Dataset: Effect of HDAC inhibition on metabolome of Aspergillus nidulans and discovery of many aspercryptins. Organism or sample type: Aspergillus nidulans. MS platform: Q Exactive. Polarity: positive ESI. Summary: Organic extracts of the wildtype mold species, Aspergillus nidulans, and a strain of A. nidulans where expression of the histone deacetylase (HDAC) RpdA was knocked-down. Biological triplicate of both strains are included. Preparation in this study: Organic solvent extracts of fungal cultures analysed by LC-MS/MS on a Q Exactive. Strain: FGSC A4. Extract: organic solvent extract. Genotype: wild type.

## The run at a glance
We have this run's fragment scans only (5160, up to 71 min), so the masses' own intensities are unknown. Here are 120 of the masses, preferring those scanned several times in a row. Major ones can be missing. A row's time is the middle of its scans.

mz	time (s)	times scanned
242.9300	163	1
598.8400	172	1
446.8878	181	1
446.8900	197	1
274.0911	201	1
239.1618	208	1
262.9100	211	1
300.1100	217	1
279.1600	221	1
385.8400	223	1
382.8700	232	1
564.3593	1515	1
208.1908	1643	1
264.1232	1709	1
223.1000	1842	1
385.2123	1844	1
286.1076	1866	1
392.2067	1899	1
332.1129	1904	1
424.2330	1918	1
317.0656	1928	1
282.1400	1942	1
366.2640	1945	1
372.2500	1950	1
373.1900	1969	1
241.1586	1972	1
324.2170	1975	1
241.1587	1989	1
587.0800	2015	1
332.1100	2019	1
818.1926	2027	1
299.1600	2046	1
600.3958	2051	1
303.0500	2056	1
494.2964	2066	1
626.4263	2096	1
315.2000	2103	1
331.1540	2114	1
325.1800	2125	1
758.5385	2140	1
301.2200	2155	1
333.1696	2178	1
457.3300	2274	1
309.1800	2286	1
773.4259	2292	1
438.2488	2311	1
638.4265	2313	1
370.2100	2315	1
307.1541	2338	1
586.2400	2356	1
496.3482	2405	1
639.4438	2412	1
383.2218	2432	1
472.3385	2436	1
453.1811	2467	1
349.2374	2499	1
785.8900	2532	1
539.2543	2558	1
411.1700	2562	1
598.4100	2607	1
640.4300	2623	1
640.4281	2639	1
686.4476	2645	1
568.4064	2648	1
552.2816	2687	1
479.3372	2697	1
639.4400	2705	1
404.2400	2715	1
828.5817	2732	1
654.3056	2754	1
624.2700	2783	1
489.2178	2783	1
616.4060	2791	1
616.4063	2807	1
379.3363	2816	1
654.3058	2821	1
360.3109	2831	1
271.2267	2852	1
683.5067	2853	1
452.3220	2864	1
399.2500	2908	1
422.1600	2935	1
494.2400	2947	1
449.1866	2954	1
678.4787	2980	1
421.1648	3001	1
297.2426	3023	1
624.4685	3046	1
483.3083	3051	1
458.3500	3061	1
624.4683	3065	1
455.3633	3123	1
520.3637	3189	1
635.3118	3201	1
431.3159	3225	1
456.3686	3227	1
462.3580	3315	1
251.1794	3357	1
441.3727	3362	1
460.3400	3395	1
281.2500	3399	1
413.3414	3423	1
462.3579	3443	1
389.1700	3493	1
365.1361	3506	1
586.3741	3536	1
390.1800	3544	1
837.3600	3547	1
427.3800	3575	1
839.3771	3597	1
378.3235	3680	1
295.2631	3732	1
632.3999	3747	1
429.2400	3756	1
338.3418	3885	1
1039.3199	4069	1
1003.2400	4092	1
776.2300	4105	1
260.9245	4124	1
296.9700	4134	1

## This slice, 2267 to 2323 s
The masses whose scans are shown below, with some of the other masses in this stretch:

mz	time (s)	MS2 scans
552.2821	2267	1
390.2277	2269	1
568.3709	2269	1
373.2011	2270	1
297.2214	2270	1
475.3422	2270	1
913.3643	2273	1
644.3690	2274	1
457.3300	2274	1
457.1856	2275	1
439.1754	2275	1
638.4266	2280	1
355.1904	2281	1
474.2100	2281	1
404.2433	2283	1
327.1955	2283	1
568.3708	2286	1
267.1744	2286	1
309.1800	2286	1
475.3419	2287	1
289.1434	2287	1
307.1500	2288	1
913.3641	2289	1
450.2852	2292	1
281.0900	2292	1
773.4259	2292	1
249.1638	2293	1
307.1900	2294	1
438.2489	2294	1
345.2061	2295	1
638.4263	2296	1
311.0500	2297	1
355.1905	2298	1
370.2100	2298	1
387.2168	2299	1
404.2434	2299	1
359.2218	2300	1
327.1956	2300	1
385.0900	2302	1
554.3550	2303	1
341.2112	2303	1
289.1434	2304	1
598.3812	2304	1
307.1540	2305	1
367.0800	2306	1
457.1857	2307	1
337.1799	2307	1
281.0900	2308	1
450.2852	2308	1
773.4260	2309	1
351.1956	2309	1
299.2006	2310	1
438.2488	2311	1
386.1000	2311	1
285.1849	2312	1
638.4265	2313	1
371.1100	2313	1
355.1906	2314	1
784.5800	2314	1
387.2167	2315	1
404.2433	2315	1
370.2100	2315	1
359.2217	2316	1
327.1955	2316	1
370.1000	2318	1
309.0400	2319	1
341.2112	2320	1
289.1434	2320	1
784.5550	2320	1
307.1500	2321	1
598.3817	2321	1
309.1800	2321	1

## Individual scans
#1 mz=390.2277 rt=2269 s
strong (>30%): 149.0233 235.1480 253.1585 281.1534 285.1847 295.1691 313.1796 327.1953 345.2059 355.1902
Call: Ion formula C22H32NO5+; adduct and structure open. Estimated probability 0.95. Class: Prenol lipids.
Annotated peaks: 149.0233 = C8H5O3+ | 253.1585 = C18H21O+ | 281.1534 = C19H21O2+ | 285.1847 = C19H25O2+ | 295.1691 = C20H23O2+ | 313.1796 = C20H25O3+ loss of C2H7NO2 | 327.1953 = C21H27O3+ loss of CH5NO2 | 345.2059 = C21H29O4+ loss of CH3NO | 355.1902 = C22H27O4+ loss of H2O + NH3

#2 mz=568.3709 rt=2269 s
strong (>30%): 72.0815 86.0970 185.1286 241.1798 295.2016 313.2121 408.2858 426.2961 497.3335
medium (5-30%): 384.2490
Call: Ion C28H50N5O7+, likely [M+H]+ of C28H49N5O7; structure open. Estimated probability 0.95. Class: Peptidomimetics.
Ranked candidates for C28H49N5O7 [M+H]+: CCCCCCCCC1CC(=O)NCC(=O)NC(C)C(=O)NC(CC(C)C)C(=O)NC(C)C(=O)NC(C)C(=O)O1 (in silico) 8% | Isariin C, CCCCCCC1CC(=O)NCC(=O)NC(C(C)C)C(=O)NC(CC(C)C)C(=O)NC(C)C(=O)NC(C)C(=O)O1 5% | CCCCCCC(C)C1CC(=O)NCC(=O)NC(C)C(=O)NC(CC(C)C)C(=O)NC(C)C(=O)NC(C)C(=O)O1 (in silico) 3% | something else 84%
Annotated peaks: 72.0815 = C4H10N+ | 86.0970 = C5H12N+ | 185.1286 = C9H17N2O2+ | 241.1798 = C14H25O3+ | 295.2016 = C16H27N2O3+ | 384.2490 = C19H34N3O5+ | 408.2858 = C22H38N3O4+ | 426.2961 = C22H40N3O5+ | 497.3335 = C25H45N4O6+ loss of C3H5NO

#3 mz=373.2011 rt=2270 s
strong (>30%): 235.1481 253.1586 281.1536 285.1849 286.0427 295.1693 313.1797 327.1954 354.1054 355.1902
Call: Ion formula C22H29O5+; adduct and structure open. Estimated probability 1.00.
Annotated peaks: 235.1481 = C18H19+ | 253.1586 = C18H21O+ | 281.1536 = C19H21O2+ loss of C3H8O3 | 285.1849 = C19H25O2+ loss of C3H4O3 | 295.1693 = C20H23O2+ loss of C2H6O3 | 313.1797 = C20H25O3+ loss of C2H4O2 | 327.1954 = C21H27O3+ loss of CH2O2 | 355.1902 = C22H27O4+ loss of H2O

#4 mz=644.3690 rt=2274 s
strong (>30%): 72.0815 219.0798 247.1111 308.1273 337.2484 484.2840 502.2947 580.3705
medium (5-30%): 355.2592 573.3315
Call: Small ions: 72.0815 C4H10N+. Formula: undetermined. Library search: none.

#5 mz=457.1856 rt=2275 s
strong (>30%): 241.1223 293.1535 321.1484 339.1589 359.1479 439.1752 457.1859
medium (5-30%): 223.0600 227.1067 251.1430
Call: Likely calcium adduct ion: CaC16H35NO11+. Estimated probability 0.63.

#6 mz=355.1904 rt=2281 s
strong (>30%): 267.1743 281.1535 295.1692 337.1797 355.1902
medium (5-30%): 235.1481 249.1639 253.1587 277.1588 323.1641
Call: Ion formula C22H27O4+; adduct and structure open. Estimated probability 1.00.
Annotated peaks: 235.1481 = C18H19+ | 249.1639 = C19H21+ | 253.1587 = C18H21O+ | 267.1743 = C19H23O+ loss of C3H4O3 | 277.1588 = C20H21O+ loss of C2H6O3 | 281.1535 = C19H21O2+ loss of C3H6O2 | 295.1692 = C20H23O2+ loss of C2H4O2 | 323.1641 = C21H23O3+ loss of CH4O | 337.1797 = C22H25O3+ loss of H2O | 355.1902 = C22H27O4+ (precursor)

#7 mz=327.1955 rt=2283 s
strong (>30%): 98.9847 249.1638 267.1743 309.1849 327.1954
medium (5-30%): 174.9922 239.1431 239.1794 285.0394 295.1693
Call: Ion formula C21H27O3+; adduct and structure open. Estimated probability 1.00.
Annotated peaks: 239.1431 = C17H19O+ loss of C4H8O2 | 239.1794 = C18H23+ loss of C3H4O3 | 249.1638 = C19H21+ loss of C2H6O3 | 267.1743 = C19H23O+ loss of C2H4O2 | 295.1693 = C20H23O2+ loss of CH4O | 309.1849 = C21H25O2+ loss of H2O | 327.1954 = C21H27O3+ (precursor)

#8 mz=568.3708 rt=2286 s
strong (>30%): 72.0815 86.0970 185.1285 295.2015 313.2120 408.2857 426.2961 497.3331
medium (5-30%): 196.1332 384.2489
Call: Ion C28H50N5O7+, likely [M+H]+ of C28H49N5O7; structure open. Estimated probability 0.95. Class: Peptidomimetics.
Ranked candidates for C28H49N5O7 [M+H]+: CCCCCCCCC1CC(=O)NCC(=O)NC(C)C(=O)NC(CC(C)C)C(=O)NC(C)C(=O)NC(C)C(=O)O1 (in silico) 8% | Isariin C, CCCCCCC1CC(=O)NCC(=O)NC(C(C)C)C(=O)NC(CC(C)C)C(=O)NC(C)C(=O)NC(C)C(=O)O1 5% | CCCCCCC(C)C1CC(=O)NCC(=O)NC(C)C(=O)NC(CC(C)C)C(=O)NC(C)C(=O)NC(C)C(=O)O1 (in silico) 3% | something else 84%
Annotated peaks: 72.0815 = C4H10N+ | 86.0970 = C5H12N+ | 185.1285 = C9H17N2O2+ | 196.1332 = C11H18NO2+ | 295.2015 = C16H27N2O3+ | 384.2489 = C19H34N3O5+ | 408.2857 = C22H38N3O4+ | 426.2961 = C22H40N3O5+ | 497.3331 = C25H45N4O6+ loss of C3H5NO

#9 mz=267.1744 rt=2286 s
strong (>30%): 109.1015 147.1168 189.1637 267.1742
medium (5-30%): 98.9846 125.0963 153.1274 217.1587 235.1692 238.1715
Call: Ion formula C19H23O+; adduct and structure open. Estimated probability 1.00.
Annotated peaks: 109.1015 = C8H13+ | 125.0963 = C8H13O+ | 147.1168 = C11H15+ | 153.1274 = C10H17O+ | 217.1587 = C15H21O+ loss of C4H2 | 238.1715 = C18H22+• | 267.1742 = C19H23O+ (precursor)

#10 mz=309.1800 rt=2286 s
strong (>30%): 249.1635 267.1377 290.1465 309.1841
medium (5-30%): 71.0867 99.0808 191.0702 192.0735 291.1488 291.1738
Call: Likely calcium adduct ion: CaC16H31NS+. Estimated probability 0.55.

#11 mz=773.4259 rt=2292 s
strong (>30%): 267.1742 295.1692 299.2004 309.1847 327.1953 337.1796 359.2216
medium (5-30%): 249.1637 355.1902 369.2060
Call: Best ion formula, uncertain: C46H61O10+. Another ion of the same compound would help confirm this. Estimated probability 0.69.
Annotated peaks: 249.1637 = C19H21+ | 267.1742 = C19H23O+ | 295.1692 = C20H23O2+ | 299.2004 = C20H27O2+ | 309.1847 = C21H25O2+ | 327.1953 = C21H27O3+ | 337.1796 = C22H25O3+ | 355.1902 = C22H27O4+ | 359.2216 = C22H31O4+ | 369.2060 = C23H29O4+

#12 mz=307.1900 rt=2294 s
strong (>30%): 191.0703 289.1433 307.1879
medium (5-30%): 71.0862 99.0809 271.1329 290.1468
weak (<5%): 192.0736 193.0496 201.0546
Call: Small ions: 99.0809 C6H11O+, 71.0862 C5H11+. Formula: undetermined. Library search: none.

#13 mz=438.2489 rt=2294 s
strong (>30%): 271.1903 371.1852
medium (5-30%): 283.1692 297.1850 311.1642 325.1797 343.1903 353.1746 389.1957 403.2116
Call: Ion C23H36NO7+, likely [M+NH4]+ of C23H32O7; structure open. Estimated probability 0.99.
Annotated peaks: 271.1903 = C15H27O4+ | 297.1850 = C20H25O2+ | 311.1642 = C20H23O3+ | 325.1797 = C21H25O3+ | 343.1903 = C21H27O4+ | 353.1746 = C22H25O4+ | 371.1852 = C22H27O5+ | 389.1957 = C22H29O6+ | 403.2116 = C23H31O6+ loss of H2O + NH3

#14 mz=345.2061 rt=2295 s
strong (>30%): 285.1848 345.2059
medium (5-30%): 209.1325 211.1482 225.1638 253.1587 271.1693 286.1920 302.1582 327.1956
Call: Ion C21H29O4+, likely [M+H]+ of C21H28O4; structure open. Estimated probability 0.82.
Annotated peaks: 209.1325 = C16H17+ | 211.1482 = C16H19+ | 225.1638 = C17H21+ | 253.1587 = C18H21O+ loss of C3H8O3 | 271.1693 = C18H23O2+ loss of C3H6O2 | 285.1848 = C19H25O2+ loss of C2H4O2 | 327.1956 = C21H27O3+ loss of H2O | 345.2059 = C21H29O4+ (precursor)

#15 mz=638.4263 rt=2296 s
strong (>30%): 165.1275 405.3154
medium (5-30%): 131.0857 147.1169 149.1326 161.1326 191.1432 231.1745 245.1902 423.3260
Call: Best ion formula, uncertain: C35H60NO9+. Estimated probability 0.65.
Annotated peaks: 131.0857 = C10H11+ | 147.1169 = C11H15+ | 149.1326 = C11H17+ | 161.1326 = C12H17+ | 165.1275 = C11H17O+ | 191.1432 = C13H19O+ | 231.1745 = C16H23O+ | 245.1902 = C17H25O+

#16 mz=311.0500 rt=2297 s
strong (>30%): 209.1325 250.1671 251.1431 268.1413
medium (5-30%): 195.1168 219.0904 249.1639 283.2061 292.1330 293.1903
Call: Formula: undetermined. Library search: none.

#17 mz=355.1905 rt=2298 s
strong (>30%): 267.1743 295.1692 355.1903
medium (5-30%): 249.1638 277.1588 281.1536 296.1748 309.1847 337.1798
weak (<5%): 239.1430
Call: Ion formula C22H27O4+; adduct and structure open. Estimated probability 1.00.
Annotated peaks: 239.1430 = C17H19O+ | 249.1638 = C19H21+ | 267.1743 = C19H23O+ loss of C3H4O3 | 277.1588 = C20H21O+ loss of C2H6O3 | 281.1536 = C19H21O2+ loss of C3H6O2 | 295.1692 = C20H23O2+ loss of C2H4O2 | 309.1847 = C21H25O2+ loss of CH2O2 | 337.1798 = C22H25O3+ loss of H2O | 355.1903 = C22H27O4+ (precursor)

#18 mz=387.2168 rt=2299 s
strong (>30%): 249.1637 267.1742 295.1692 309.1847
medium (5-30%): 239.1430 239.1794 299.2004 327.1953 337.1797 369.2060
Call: Ion formula C23H31O5+; adduct and structure open. Estimated probability 1.00.
Annotated peaks: 239.1430 = C17H19O+ | 239.1794 = C18H23+ | 249.1637 = C19H21+ | 267.1742 = C19H23O+ | 295.1692 = C20H23O2+ loss of C3H8O3 | 299.2004 = C20H27O2+ loss of C3H4O3 | 309.1847 = C21H25O2+ loss of C2H6O3 | 327.1953 = C21H27O3+ loss of C2H4O2 | 337.1797 = C22H25O3+ | 369.2060 = C23H29O4+ loss of H2O

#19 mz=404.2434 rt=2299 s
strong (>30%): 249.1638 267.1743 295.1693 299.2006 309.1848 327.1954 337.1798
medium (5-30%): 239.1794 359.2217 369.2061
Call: Ion formula C23H34NO5+; adduct and structure open. Estimated probability 0.96. Class: Prenol lipids.
Annotated peaks: 239.1794 = C18H23+ | 267.1743 = C19H23O+ | 295.1693 = C20H23O2+ | 299.2006 = C20H27O2+ | 309.1848 = C21H25O2+ | 327.1954 = C21H27O3+ loss of C2H7NO2 | 337.1798 = C22H25O3+ | 359.2217 = C22H31O4+ loss of CH3NO | 369.2061 = C23H29O4+ loss of H2O + NH3

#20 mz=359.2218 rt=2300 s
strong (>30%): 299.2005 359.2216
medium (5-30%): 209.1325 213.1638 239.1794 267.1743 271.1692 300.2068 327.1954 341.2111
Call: Ion formula C22H31O4+; adduct and structure open. Estimated probability 1.00.
Annotated peaks: 209.1325 = C16H17+ | 213.1638 = C16H21+ | 239.1794 = C18H23+ | 267.1743 = C19H23O+ loss of C3H8O3 | 271.1692 = C18H23O2+ loss of C4H8O2 | 299.2005 = C20H27O2+ loss of C2H4O2 | 327.1954 = C21H27O3+ loss of CH4O | 341.2111 = C22H29O3+ loss of H2O | 359.2216 = C22H31O4+ (precursor)

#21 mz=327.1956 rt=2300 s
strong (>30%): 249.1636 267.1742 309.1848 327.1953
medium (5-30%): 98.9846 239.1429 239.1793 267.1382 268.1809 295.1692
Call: Ion formula C21H27O3+; adduct and structure open. Estimated probability 1.00.
Annotated peaks: 239.1429 = C17H19O+ loss of C4H8O2 | 239.1793 = C18H23+ loss of C3H4O3 | 249.1636 = C19H21+ loss of C2H6O3 | 267.1382 = C18H19O2+ loss of C3H8O | 267.1742 = C19H23O+ loss of C2H4O2 | 295.1692 = C20H23O2+ loss of CH4O | 309.1848 = C21H25O2+ loss of H2O | 327.1953 = C21H27O3+ (precursor)

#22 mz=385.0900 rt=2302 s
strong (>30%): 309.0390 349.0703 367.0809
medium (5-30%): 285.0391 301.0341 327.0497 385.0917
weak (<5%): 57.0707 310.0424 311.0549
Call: Best ion formula, uncertain: C18H18NaO8+. Estimated probability 0.51.
Annotated peaks: 285.0391 = C15H9O6+ | 367.0809 = C18H16NaO7+ loss of H2O | 385.0917 = C18H18NaO8+ (precursor)

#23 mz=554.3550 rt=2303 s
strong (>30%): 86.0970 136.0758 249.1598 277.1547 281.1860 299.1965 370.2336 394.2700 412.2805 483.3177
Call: Ion C27H48N5O7+, likely [M+H]+ of C27H47N5O7; structure open. Estimated probability 0.71.
Ranked candidates for C27H47N5O7 [M+H]+: CCCC1CC(=O)NCC(=O)NC(C(C)C)C(=O)NC(CC(C)C)C(=O)NC(C)C(=O)NC(C(C)C)C(=O)O1 11% | CCCCCC1CC(=O)NCC(=O)NC(C(C)C)C(=O)NC(CC(C)C)C(=O)NC(C)C(=O)NC(C)C(=O)O1 (in silico) 4% | something else 85%
Annotated peaks: 86.0970 = C5H12N+ | 136.0758 = C8H10NO+ | 249.1598 = C14H21N2O2+ | 277.1547 = C15H21N2O3+ | 281.1860 = C15H25N2O3+ | 299.1965 = C15H27N2O4+ | 370.2336 = C18H32N3O5+ | 394.2700 = C21H36N3O4+ | 412.2805 = C21H38N3O5+ | 483.3177 = C24H43N4O6+ loss of C3H5NO

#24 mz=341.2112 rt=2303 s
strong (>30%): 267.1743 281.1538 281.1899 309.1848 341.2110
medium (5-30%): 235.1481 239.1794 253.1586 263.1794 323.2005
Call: Ion formula C22H29O3+; adduct and structure open. Estimated probability 1.00.
Annotated peaks: 235.1481 = C18H19+ | 239.1794 = C18H23+ | 253.1586 = C18H21O+ loss of C4H8O2 | 263.1794 = C20H23+ loss of C2H6O3 | 267.1743 = C19H23O+ loss of C3H6O2 | 281.1538 = C19H21O2+ loss of C3H8O | 281.1899 = C20H25O+ loss of C2H4O2 | 309.1848 = C21H25O2+ loss of CH4O | 323.2005 = C22H27O2+ loss of H2O | 341.2110 = C22H29O3+ (precursor)

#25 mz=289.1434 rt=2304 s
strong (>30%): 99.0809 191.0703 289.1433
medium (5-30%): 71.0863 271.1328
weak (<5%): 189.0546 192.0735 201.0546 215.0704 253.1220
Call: Ion formula C17H21O4+; adduct and structure open. Estimated probability 1.00.
Annotated peaks: 71.0863 = C5H11+ | 99.0809 = C6H11O+ | 191.0703 = C11H11O3+ loss of C6H10O | 201.0546 = C12H9O3+ loss of C5H12O | 271.1328 = C17H19O3+ loss of H2O | 289.1433 = C17H21O4+ (precursor)

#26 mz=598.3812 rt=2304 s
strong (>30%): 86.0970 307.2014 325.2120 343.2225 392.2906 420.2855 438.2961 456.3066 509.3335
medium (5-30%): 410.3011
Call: Ion C29H52N5O8+, likely [M+H]+ of C29H51N5O8; structure open. Estimated probability 1.00. Class: Peptidomimetics.
Annotated peaks: 86.0970 = C5H12N+ | 392.2906 = C22H38N3O3+ | 410.3011 = C22H40N3O4+ | 420.2855 = C23H38N3O4+ | 438.2961 = C23H40N3O5+ | 456.3066 = C23H42N3O6+ | 509.3335 = C26H45N4O6+ loss of C3H7NO2

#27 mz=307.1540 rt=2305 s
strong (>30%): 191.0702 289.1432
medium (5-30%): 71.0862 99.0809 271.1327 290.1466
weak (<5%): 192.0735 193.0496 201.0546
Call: Ion C17H23O5+, likely [M+H]+ of C17H22O5; structure open. Estimated probability 0.99.
Annotated peaks: 71.0862 = C5H11+ | 99.0809 = C6H11O+ | 191.0702 = C11H11O3+ | 271.1327 = C17H19O3+ loss of 2 H2O | 289.1432 = C17H21O4+ loss of H2O

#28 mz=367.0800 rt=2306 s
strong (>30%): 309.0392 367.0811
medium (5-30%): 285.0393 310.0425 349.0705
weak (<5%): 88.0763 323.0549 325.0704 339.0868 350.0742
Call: Ion C20H15O7+, likely [M+H]+ of C20H14O7; structure open. Estimated probability 0.80.
Ranked candidates for C20H14O7 [M+H]+: CC12CC=CC(O1)c1c(cc3c(c1O)C(=O)c1c(O)cc(O)cc1C3=O)O2 20% | something else 80%
Annotated peaks: 285.0393 = C15H9O6+ loss of C5H6O | 309.0392 = C17H9O6+ loss of C3H6O | 349.0705 = C20H13O6+ loss of H2O | 367.0811 = C20H15O7+ (precursor)

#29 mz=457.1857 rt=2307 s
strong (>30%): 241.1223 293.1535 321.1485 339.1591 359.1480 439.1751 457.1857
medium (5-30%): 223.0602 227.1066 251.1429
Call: Ion formula C25H29O8+; adduct and structure open. Estimated probability 1.00.
Annotated peaks: 223.0602 = C11H11O5+ | 227.1066 = C15H15O2+ | 241.1223 = C16H17O2+ | 251.1429 = C18H19O+ | 293.1535 = C20H21O2+ | 321.1485 = C21H21O3+ | 339.1591 = C21H23O4+ | 439.1751 = C25H27O7+ loss of H2O | 457.1857 = C25H29O8+ (precursor)

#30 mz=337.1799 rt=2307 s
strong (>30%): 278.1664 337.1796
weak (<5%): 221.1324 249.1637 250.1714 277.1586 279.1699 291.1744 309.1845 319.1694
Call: Best ion formula, uncertain: C22H25O3+. Estimated probability 0.80.
Annotated peaks: 221.1324 = C17H17+ | 249.1637 = C19H21+ loss of C3H4O3 | 277.1586 = C20H21O+ loss of C2H4O2 | 278.1664 = C20H22O+• | 291.1744 = C21H23O+ loss of CH2O2 | 309.1845 = C21H25O2+ loss of CO | 319.1694 = C22H23O2+ loss of H2O | 337.1796 = C22H25O3+ (precursor)

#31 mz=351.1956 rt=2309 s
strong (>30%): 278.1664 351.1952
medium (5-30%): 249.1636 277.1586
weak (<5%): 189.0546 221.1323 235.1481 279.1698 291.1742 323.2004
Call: Best ion formula, uncertain: C23H27O3+. Estimated probability 0.53.
Annotated peaks: 189.0546 = C11H9O3+ | 221.1323 = C17H17+ | 235.1481 = C18H19+ | 249.1636 = C19H21+ | 277.1586 = C20H21O+ loss of C3H6O2 | 278.1664 = C20H22O+• | 291.1742 = C21H23O+ loss of C2H4O2 | 323.2004 = C22H27O2+ loss of CO | 351.1952 = C23H27O3+ (precursor)

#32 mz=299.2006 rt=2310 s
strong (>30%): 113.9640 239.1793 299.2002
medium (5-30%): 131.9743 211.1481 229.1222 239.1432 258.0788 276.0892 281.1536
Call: Ion formula C20H27O2+; adduct and structure open. Estimated probability 1.00.
Annotated peaks: 211.1481 = C16H19+ loss of C4H8O2 | 229.1222 = C15H17O2+ loss of C5H10 | 239.1432 = C17H19O+ loss of C3H8O | 239.1793 = C18H23+ loss of C2H4O2 | 299.2002 = C20H27O2+ (precursor)

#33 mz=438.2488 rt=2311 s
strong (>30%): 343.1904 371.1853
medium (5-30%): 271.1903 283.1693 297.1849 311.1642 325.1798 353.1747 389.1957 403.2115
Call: Ion C23H36NO7+, likely [M+NH4]+ of C23H32O7; structure open. Estimated probability 0.99.
Annotated peaks: 271.1903 = C15H27O4+ | 297.1849 = C20H25O2+ | 311.1642 = C20H23O3+ | 325.1798 = C21H25O3+ | 343.1904 = C21H27O4+ | 353.1747 = C22H25O4+ | 371.1853 = C22H27O5+ | 389.1957 = C22H29O6+ | 403.2115 = C23H31O6+ loss of H2O + NH3

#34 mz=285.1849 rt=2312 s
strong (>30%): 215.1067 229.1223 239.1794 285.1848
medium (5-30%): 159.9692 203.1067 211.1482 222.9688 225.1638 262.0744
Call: Ion formula C19H25O2+; adduct and structure open. Estimated probability 1.00.
Annotated peaks: 203.1067 = C13H15O2+ loss of C6H10 | 211.1482 = C16H19+ loss of C3H6O2 | 215.1067 = C14H15O2+ loss of C5H10 | 225.1638 = C17H21+ loss of C2H4O2 | 229.1223 = C15H17O2+ loss of C4H8 | 239.1794 = C18H23+ loss of CH2O2 | 285.1848 = C19H25O2+ (precursor)

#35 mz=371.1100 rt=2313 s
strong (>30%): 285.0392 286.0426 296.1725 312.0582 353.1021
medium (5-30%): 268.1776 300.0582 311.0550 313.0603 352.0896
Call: Best ion formula, uncertain: C18H20NaO7+.

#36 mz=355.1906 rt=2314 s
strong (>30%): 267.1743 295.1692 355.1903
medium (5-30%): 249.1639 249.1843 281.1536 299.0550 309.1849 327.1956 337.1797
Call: Ion formula C22H27O4+; adduct and structure open. Estimated probability 1.00.
Annotated peaks: 249.1639 = C19H21+ | 267.1743 = C19H23O+ loss of C3H4O3 | 281.1536 = C19H21O2+ loss of C3H6O2 | 295.1692 = C20H23O2+ loss of C2H4O2 | 309.1849 = C21H25O2+ loss of CH2O2 | 327.1956 = C21H27O3+ loss of CO | 337.1797 = C22H25O3+ loss of H2O | 355.1903 = C22H27O4+ (precursor)

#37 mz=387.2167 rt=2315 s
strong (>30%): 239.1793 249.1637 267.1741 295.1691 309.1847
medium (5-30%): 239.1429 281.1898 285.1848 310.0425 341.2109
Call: Ion formula C23H31O5+; adduct and structure open. Estimated probability 1.00.
Annotated peaks: 239.1429 = C17H19O+ | 239.1793 = C18H23+ | 249.1637 = C19H21+ | 267.1741 = C19H23O+ | 281.1898 = C20H25O+ | 285.1848 = C19H25O2+ | 295.1691 = C20H23O2+ loss of C3H8O3 | 309.1847 = C21H25O2+ loss of C2H6O3 | 341.2109 = C22H29O3+ loss of CH2O2

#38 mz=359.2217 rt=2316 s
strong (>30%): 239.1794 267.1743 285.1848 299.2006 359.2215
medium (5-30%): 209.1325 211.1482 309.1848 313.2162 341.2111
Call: Ion formula C22H31O4+; adduct and structure open. Estimated probability 1.00.
Annotated peaks: 209.1325 = C16H17+ | 211.1482 = C16H19+ | 239.1794 = C18H23+ | 267.1743 = C19H23O+ loss of C3H8O3 | 285.1848 = C19H25O2+ loss of C3H6O2 | 299.2006 = C20H27O2+ loss of C2H4O2 | 309.1848 = C21H25O2+ | 313.2162 = C21H29O2+ loss of CH2O2 | 341.2111 = C22H29O3+ loss of H2O | 359.2215 = C22H31O4+ (precursor)

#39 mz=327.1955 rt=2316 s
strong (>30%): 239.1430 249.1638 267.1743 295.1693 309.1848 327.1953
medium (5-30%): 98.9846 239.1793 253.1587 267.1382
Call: Ion formula C21H27O3+; adduct and structure open. Estimated probability 1.00.
Annotated peaks: 239.1430 = C17H19O+ loss of C4H8O2 | 239.1793 = C18H23+ loss of C3H4O3 | 249.1638 = C19H21+ loss of C2H6O3 | 253.1587 = C18H21O+ loss of C3H6O2 | 267.1382 = C18H19O2+ loss of C3H8O | 267.1743 = C19H23O+ loss of C2H4O2 | 295.1693 = C20H23O2+ loss of CH4O | 309.1848 = C21H25O2+ loss of H2O | 327.1953 = C21H27O3+ (precursor)

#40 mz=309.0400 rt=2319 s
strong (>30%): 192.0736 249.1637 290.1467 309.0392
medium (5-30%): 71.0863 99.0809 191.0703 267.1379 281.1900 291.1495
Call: Small ions: 99.0809 C6H11O+, 71.0863 C5H11+. Formula: undetermined. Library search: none.

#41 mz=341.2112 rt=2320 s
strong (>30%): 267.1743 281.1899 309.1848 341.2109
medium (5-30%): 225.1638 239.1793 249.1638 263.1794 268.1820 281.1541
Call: Ion formula C22H29O3+; adduct and structure open. Estimated probability 1.00.
Annotated peaks: 225.1638 = C17H21+ | 239.1793 = C18H23+ | 249.1638 = C19H21+ loss of C3H8O3 | 263.1794 = C20H23+ loss of C2H6O3 | 267.1743 = C19H23O+ loss of C3H6O2 | 268.1820 = C19H24O+• | 281.1541 = C19H21O2+ loss of C3H8O | 281.1899 = C20H25O+ loss of C2H4O2 | 309.1848 = C21H25O2+ loss of CH4O | 341.2109 = C22H29O3+ (precursor)

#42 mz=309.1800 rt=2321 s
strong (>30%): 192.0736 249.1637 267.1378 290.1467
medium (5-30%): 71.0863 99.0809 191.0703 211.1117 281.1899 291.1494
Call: Likely calcium adduct ion: CaC16H31NS+. Estimated probability 0.55.

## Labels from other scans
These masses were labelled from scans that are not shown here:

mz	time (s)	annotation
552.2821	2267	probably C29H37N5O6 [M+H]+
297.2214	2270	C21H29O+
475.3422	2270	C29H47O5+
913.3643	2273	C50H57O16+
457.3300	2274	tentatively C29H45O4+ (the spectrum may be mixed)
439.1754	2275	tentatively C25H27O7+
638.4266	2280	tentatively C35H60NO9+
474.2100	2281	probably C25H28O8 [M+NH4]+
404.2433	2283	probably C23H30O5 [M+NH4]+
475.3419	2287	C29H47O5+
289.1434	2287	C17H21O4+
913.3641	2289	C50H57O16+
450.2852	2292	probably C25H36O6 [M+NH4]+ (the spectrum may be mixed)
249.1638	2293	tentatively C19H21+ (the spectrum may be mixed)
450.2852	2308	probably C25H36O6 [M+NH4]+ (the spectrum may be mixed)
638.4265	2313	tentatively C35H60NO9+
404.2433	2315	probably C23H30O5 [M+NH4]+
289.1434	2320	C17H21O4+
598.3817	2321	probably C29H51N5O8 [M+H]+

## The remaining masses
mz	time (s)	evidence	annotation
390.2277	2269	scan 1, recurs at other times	C22H32NO5+ (perhaps background, or a peak's tail)
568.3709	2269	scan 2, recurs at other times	probably C28H49N5O7 [M+H]+ (perhaps background, or a peak's tail)
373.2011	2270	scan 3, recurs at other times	C22H29O5+ (perhaps background, or a peak's tail)
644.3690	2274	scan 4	unlabelled
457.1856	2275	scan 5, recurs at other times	probably a calcium adduct ion (perhaps background, or a peak's tail)
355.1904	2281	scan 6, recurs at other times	C22H27O4+ (perhaps background, or a peak's tail)
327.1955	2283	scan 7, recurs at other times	C21H27O3+ (perhaps background, or a peak's tail)
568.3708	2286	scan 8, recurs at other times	probably C28H49N5O7 [M+H]+ (perhaps background, or a peak's tail)
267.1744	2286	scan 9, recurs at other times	C19H23O+ (perhaps background, or a peak's tail)
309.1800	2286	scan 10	probably a calcium adduct ion
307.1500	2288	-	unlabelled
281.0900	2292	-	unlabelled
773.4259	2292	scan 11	tentatively C46H61O10+
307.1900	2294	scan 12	unlabelled
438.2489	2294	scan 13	probably C23H32O7 [M+NH4]+
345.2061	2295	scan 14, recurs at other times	probably C21H28O4 [M+H]+ (perhaps background, or a peak's tail)
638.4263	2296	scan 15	tentatively C35H60NO9+
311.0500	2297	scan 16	unlabelled
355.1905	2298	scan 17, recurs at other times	C22H27O4+ (perhaps background, or a peak's tail)
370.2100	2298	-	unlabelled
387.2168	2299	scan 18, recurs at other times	C23H31O5+ (perhaps background, or a peak's tail)
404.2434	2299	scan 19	C23H34NO5+
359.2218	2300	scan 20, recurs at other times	C22H31O4+ (perhaps background, or a peak's tail)
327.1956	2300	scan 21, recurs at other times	C21H27O3+ (perhaps background, or a peak's tail)
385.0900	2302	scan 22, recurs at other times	tentatively C18H18NaO8+ (perhaps background, or a peak's tail)
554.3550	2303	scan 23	probably C27H47N5O7 [M+H]+
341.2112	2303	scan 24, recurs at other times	C22H29O3+ (perhaps background, or a peak's tail)
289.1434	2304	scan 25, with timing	probably [M+H-H2O]+ of the molecule that gives 307.1540 (C17H22O5)
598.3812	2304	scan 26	probably C29H51N5O8 [M+H]+
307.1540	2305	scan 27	probably C17H22O5 [M+H]+
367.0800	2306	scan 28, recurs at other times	probably C20H14O7 [M+H]+ (perhaps background, or a peak's tail)
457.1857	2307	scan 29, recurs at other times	C25H29O8+ (perhaps background, or a peak's tail)
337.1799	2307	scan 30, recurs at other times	tentatively C22H25O3+ (perhaps background, or a peak's tail)
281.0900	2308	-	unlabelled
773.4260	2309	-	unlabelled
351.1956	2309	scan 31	tentatively C23H27O3+
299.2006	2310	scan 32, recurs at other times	C20H27O2+ (perhaps background, or a peak's tail)
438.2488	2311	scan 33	probably C23H32O7 [M+NH4]+
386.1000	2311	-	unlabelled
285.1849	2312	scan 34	C19H25O2+
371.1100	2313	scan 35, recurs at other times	tentatively C18H20NaO7+ (perhaps background, or a peak's tail)
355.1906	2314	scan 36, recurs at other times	C22H27O4+ (perhaps background, or a peak's tail)
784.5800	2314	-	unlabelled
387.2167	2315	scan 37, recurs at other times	C23H31O5+ (perhaps background, or a peak's tail)
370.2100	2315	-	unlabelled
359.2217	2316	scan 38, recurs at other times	C22H31O4+ (perhaps background, or a peak's tail)
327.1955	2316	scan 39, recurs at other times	C21H27O3+ (perhaps background, or a peak's tail)
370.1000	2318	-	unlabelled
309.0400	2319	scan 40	unlabelled
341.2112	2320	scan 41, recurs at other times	C22H29O3+ (perhaps background, or a peak's tail)
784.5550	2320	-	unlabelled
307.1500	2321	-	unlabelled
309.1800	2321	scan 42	probably a calcium adduct ion

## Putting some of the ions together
- At 2305 s, 2 masses probably come from one molecule, C17H22O5: 307.1540 [M+H]+ and 289.1434 [M+H-H2O]+.